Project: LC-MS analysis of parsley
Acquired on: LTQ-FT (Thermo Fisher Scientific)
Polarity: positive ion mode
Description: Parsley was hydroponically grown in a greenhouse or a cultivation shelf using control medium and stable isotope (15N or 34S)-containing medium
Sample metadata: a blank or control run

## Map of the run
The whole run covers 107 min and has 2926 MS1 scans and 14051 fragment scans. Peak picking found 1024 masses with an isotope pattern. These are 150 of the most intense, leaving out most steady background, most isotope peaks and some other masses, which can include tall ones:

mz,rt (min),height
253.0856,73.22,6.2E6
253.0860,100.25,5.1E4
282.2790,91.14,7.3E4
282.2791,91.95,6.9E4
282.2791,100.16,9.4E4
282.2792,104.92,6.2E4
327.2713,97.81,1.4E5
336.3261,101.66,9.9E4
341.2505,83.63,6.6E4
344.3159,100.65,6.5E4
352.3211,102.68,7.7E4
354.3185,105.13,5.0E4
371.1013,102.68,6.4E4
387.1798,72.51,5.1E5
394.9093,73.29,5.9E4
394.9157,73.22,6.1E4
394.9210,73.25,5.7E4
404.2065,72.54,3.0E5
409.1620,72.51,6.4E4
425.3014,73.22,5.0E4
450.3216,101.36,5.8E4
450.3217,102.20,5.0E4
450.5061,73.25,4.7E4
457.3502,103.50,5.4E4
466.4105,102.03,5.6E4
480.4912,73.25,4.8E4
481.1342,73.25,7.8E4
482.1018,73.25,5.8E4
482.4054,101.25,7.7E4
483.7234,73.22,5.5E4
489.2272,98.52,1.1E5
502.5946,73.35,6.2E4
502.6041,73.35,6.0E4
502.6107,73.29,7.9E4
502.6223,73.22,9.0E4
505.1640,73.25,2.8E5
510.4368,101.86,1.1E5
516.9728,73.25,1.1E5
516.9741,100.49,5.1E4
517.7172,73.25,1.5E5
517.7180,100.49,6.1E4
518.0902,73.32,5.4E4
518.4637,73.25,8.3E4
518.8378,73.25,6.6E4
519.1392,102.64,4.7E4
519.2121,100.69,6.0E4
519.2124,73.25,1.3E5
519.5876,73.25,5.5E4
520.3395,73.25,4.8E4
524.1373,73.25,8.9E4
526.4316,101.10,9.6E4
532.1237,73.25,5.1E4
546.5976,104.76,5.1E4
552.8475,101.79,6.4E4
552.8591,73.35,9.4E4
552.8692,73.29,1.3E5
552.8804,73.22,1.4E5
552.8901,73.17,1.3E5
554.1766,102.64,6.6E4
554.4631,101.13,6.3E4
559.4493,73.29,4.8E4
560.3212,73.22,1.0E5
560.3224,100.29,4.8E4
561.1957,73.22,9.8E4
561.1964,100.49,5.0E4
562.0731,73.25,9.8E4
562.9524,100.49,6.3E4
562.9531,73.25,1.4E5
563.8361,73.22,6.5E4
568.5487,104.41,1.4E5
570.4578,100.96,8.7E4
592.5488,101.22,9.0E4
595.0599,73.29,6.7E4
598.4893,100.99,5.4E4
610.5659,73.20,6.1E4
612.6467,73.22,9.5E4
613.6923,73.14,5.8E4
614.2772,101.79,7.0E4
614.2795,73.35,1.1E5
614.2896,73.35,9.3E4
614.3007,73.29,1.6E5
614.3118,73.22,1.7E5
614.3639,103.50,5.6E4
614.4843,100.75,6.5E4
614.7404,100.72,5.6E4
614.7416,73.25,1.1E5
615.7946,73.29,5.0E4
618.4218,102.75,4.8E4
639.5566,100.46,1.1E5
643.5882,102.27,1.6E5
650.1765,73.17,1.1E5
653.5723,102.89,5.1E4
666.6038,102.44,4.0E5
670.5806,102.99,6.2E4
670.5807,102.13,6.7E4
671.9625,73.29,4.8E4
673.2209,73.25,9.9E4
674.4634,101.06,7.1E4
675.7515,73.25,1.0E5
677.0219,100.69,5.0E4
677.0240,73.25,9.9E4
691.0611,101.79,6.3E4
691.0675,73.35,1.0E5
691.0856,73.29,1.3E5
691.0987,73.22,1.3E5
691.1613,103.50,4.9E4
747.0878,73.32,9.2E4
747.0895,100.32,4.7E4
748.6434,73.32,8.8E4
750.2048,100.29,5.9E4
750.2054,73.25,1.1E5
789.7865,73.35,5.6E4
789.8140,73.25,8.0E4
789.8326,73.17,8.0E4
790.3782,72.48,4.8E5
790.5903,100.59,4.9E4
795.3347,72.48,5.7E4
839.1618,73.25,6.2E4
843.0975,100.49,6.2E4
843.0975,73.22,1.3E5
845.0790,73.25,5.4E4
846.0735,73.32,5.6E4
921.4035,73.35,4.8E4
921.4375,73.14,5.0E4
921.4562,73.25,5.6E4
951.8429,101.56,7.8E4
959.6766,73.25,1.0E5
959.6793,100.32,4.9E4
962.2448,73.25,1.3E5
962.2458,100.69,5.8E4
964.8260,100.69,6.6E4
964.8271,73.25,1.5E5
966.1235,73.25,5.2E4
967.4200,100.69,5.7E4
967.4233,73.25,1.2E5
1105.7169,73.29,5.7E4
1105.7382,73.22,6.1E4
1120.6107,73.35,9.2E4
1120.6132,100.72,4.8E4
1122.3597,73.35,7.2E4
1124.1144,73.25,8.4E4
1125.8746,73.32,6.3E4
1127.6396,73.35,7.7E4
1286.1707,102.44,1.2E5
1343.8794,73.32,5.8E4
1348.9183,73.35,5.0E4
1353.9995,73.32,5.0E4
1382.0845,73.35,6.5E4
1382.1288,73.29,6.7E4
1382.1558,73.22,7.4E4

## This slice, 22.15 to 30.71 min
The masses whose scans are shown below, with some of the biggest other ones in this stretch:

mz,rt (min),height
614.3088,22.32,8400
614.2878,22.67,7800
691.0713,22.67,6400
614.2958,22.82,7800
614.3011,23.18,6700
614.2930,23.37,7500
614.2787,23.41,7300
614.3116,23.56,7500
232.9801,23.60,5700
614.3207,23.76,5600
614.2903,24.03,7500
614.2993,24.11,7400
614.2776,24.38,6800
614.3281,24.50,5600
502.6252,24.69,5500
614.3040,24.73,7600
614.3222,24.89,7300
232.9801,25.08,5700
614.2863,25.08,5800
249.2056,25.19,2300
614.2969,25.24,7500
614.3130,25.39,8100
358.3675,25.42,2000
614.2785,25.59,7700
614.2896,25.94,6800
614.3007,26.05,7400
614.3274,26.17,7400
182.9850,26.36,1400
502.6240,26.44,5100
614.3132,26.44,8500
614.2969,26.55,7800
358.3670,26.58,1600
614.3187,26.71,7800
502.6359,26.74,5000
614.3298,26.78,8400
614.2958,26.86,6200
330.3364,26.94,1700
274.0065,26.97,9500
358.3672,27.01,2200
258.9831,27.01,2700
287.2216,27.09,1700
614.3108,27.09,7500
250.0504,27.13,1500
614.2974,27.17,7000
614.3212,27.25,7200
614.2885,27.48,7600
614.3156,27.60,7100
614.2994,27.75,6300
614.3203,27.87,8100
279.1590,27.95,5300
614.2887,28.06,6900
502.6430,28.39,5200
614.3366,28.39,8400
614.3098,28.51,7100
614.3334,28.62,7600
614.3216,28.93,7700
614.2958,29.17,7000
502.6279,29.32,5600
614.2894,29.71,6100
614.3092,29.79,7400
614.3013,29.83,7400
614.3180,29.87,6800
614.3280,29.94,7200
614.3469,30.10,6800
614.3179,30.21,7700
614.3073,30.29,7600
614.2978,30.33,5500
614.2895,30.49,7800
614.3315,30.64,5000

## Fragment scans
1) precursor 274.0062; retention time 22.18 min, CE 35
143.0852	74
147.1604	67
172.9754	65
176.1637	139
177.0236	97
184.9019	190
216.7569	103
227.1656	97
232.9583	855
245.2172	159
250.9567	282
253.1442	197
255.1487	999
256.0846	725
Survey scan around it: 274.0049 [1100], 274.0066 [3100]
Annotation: No annotation.

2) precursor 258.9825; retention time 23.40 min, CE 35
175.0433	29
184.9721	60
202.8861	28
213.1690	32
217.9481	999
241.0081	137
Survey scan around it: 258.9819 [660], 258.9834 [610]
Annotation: Reads as inorganic or metal-containing ion. Confidence 0.65.

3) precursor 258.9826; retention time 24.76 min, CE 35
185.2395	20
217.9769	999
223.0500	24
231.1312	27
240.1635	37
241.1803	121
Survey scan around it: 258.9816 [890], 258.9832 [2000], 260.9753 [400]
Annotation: Tentative composition C7H8BrN4O2+. Some main peaks are unassigned, so the spectrum may be mixed.

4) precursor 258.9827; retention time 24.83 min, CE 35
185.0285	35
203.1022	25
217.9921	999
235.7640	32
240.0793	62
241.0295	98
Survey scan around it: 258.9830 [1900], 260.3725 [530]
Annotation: Tentative composition C7H8BrN4O2+. Some main peaks are unassigned, so the spectrum may be mixed.

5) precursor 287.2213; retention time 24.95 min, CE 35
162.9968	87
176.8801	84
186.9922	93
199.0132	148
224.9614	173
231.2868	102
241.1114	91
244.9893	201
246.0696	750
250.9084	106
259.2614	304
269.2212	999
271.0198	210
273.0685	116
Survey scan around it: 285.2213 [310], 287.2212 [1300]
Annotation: Tentative composition C16H31O4+. Some main peaks are unassigned, so the spectrum may be mixed.

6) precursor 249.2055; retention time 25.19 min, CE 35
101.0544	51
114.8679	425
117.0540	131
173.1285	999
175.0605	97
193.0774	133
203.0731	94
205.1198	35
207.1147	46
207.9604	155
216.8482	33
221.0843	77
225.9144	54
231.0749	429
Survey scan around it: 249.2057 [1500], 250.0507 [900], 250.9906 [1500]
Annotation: Not annotated.

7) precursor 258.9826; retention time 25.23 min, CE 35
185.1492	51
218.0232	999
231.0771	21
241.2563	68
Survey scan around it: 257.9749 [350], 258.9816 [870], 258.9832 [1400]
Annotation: Tentative composition C7H8BrN4O2+. Some main peaks are unassigned, so the spectrum may be mixed.

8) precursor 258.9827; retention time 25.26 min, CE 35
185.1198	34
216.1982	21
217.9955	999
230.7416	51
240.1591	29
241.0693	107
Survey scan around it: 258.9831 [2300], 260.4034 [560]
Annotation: Tentative composition C7H8BrN4O2+. Some main peaks are unassigned, so the spectrum may be mixed.

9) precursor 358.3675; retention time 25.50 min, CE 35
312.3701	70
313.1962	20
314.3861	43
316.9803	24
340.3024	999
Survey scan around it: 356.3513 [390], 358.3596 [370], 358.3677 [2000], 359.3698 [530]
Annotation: Tentative composition C22H48NO2+. Some main peaks are unassigned, so the spectrum may be mixed.

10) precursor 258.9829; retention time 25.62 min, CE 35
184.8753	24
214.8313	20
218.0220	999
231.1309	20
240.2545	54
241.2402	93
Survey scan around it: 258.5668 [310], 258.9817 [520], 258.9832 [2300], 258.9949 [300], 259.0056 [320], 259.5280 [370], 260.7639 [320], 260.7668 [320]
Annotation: Tentative composition C7H8BrN4O2+. Some main peaks are unassigned, so the spectrum may be mixed.

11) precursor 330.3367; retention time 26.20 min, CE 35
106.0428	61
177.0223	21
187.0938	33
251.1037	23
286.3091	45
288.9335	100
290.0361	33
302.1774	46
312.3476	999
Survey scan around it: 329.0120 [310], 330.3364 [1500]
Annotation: Tentative composition C20H44NO2+. Some main peaks are unassigned, so the spectrum may be mixed.

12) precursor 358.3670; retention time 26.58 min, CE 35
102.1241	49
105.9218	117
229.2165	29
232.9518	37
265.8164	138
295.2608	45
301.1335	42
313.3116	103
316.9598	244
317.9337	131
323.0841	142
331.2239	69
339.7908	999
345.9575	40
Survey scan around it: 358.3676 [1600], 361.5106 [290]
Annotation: Tentative composition C22H48NO2+. Some main peaks are unassigned, so the spectrum may be mixed.

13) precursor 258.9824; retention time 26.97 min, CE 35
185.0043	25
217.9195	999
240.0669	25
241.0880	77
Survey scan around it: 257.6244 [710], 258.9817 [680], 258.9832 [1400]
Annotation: Tentative composition C7H8BrN4O2+. Some main peaks are unassigned, so the spectrum may be mixed.

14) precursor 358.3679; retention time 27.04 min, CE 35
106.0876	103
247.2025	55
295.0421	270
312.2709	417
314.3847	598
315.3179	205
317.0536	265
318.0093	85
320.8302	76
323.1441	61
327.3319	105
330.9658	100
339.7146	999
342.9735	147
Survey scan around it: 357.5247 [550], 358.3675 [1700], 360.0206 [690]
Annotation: Tentative composition C22H48NO2+. Some main peaks are unassigned, so the spectrum may be mixed.

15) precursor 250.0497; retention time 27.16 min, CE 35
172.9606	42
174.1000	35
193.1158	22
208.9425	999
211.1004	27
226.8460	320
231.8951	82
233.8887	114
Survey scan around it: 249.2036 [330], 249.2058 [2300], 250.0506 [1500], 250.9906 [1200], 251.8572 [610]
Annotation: Reads as inorganic or metal-containing ion. Confidence 0.80.

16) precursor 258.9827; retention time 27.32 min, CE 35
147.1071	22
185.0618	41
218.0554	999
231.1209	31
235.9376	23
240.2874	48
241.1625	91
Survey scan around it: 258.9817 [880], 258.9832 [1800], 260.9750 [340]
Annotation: Tentative composition C7H8BrN4O2+. Some main peaks are unassigned, so the spectrum may be mixed.

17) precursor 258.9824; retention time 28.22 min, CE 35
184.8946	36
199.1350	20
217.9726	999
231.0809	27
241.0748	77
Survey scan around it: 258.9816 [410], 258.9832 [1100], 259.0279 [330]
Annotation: Tentative composition C7H8BrN4O2+. Some main peaks are unassigned, so the spectrum may be mixed.

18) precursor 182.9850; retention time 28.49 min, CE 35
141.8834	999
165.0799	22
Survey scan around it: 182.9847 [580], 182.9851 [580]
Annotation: Reads as inorganic or metal-containing ion. Confidence 0.65.

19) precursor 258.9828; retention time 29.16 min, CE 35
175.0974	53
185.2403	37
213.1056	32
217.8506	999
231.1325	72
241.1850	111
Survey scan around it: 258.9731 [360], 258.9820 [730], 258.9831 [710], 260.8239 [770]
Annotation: Tentative composition C7H8BrN4O2+. Some main peaks are unassigned, so the spectrum may be mixed. The spectrum may be mixed.

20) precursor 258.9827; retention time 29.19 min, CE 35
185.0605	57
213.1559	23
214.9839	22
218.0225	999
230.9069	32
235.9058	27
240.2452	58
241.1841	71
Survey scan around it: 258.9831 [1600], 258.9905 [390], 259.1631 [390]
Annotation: Tentative composition C7H8BrN4O2+. Some main peaks are unassigned, so the spectrum may be mixed.

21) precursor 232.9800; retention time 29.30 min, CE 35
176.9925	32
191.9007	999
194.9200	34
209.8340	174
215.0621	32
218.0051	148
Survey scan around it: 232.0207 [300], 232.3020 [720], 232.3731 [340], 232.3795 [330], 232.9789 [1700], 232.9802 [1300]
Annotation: Reads as inorganic or metal-containing ion. Confidence 0.65. The spectrum may be mixed.

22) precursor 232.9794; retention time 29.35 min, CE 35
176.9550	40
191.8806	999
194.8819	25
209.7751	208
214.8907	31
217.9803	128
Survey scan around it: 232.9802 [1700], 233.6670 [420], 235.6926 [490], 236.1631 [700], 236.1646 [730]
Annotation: Reads as inorganic or metal-containing ion. This scan alone may not settle the call. Confidence 0.78.

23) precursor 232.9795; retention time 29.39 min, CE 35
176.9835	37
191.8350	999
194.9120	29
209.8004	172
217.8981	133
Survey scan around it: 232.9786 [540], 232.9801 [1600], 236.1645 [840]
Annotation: Reads as inorganic or metal-containing ion. Confidence 0.80.

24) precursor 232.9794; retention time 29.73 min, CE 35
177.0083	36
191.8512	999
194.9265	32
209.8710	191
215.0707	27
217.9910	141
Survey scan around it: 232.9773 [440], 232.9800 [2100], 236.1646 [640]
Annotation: Reads as inorganic or metal-containing ion. This scan alone may not settle the call. Confidence 0.78.

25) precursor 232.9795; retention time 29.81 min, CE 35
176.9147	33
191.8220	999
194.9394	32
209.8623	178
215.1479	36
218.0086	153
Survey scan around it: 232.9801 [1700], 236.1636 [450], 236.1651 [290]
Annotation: Reads as inorganic or metal-containing ion. This scan alone may not settle the call. Confidence 0.78.

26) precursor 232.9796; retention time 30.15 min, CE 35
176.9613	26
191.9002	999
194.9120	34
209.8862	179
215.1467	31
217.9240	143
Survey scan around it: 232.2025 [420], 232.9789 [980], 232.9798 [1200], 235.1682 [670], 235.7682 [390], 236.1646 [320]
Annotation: Reads as inorganic or metal-containing ion. Confidence 0.80. The spectrum may be mixed.

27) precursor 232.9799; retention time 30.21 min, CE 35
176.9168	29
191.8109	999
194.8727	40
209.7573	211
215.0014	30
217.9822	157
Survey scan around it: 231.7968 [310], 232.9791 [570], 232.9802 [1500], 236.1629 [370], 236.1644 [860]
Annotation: Reads as inorganic or metal-containing ion. This scan alone may not settle the call. Confidence 0.78.

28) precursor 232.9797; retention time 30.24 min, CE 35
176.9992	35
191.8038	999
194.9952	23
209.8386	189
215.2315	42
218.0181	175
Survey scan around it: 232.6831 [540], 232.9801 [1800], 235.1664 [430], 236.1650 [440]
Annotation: Reads as inorganic or metal-containing ion. This scan alone may not settle the call. Confidence 0.78.

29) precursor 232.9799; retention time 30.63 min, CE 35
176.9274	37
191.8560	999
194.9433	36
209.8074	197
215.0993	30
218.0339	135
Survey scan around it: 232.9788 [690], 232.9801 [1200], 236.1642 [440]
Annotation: Reads as inorganic or metal-containing ion. Confidence 0.80.

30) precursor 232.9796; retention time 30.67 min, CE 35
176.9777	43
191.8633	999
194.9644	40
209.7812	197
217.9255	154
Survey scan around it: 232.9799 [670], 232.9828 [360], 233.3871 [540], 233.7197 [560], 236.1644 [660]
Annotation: Reads as inorganic or metal-containing ion. This scan alone may not settle the call. Confidence 0.78. The spectrum may be mixed.

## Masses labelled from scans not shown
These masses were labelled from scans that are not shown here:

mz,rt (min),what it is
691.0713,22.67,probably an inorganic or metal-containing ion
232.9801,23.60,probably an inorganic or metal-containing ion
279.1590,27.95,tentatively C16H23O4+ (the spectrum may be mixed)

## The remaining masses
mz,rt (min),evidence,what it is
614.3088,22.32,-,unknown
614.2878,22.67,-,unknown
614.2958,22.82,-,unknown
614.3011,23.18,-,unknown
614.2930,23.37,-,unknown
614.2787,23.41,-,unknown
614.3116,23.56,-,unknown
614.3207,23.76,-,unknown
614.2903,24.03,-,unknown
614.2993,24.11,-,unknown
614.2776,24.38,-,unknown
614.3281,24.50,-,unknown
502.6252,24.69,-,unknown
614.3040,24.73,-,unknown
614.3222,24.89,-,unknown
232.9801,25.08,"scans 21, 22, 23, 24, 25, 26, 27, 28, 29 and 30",probably an inorganic or metal-containing ion
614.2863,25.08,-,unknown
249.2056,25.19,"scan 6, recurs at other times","unknown (perhaps background, or a peak's tail)"
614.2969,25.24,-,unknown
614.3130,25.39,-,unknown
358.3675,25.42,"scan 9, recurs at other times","tentatively C22H48NO2+ (the spectrum may be mixed) (perhaps background, or a peak's tail)"
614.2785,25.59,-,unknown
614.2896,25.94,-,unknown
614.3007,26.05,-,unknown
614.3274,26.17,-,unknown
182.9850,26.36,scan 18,probably an inorganic or metal-containing ion
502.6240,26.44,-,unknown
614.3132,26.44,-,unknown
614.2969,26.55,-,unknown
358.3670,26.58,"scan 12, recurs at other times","tentatively C22H48NO2+ (the spectrum may be mixed) (perhaps background, or a peak's tail)"
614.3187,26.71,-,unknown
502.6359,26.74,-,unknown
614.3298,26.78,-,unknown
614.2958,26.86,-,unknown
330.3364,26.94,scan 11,tentatively C20H44NO2+ (the spectrum may be mixed)
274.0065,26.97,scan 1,unknown
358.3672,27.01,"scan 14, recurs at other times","tentatively C22H48NO2+ (the spectrum may be mixed) (perhaps background, or a peak's tail)"
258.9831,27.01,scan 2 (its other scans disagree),probably an inorganic or metal-containing ion
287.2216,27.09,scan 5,tentatively C16H31O4+ (the spectrum may be mixed)
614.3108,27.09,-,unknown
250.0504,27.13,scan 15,probably an inorganic or metal-containing ion
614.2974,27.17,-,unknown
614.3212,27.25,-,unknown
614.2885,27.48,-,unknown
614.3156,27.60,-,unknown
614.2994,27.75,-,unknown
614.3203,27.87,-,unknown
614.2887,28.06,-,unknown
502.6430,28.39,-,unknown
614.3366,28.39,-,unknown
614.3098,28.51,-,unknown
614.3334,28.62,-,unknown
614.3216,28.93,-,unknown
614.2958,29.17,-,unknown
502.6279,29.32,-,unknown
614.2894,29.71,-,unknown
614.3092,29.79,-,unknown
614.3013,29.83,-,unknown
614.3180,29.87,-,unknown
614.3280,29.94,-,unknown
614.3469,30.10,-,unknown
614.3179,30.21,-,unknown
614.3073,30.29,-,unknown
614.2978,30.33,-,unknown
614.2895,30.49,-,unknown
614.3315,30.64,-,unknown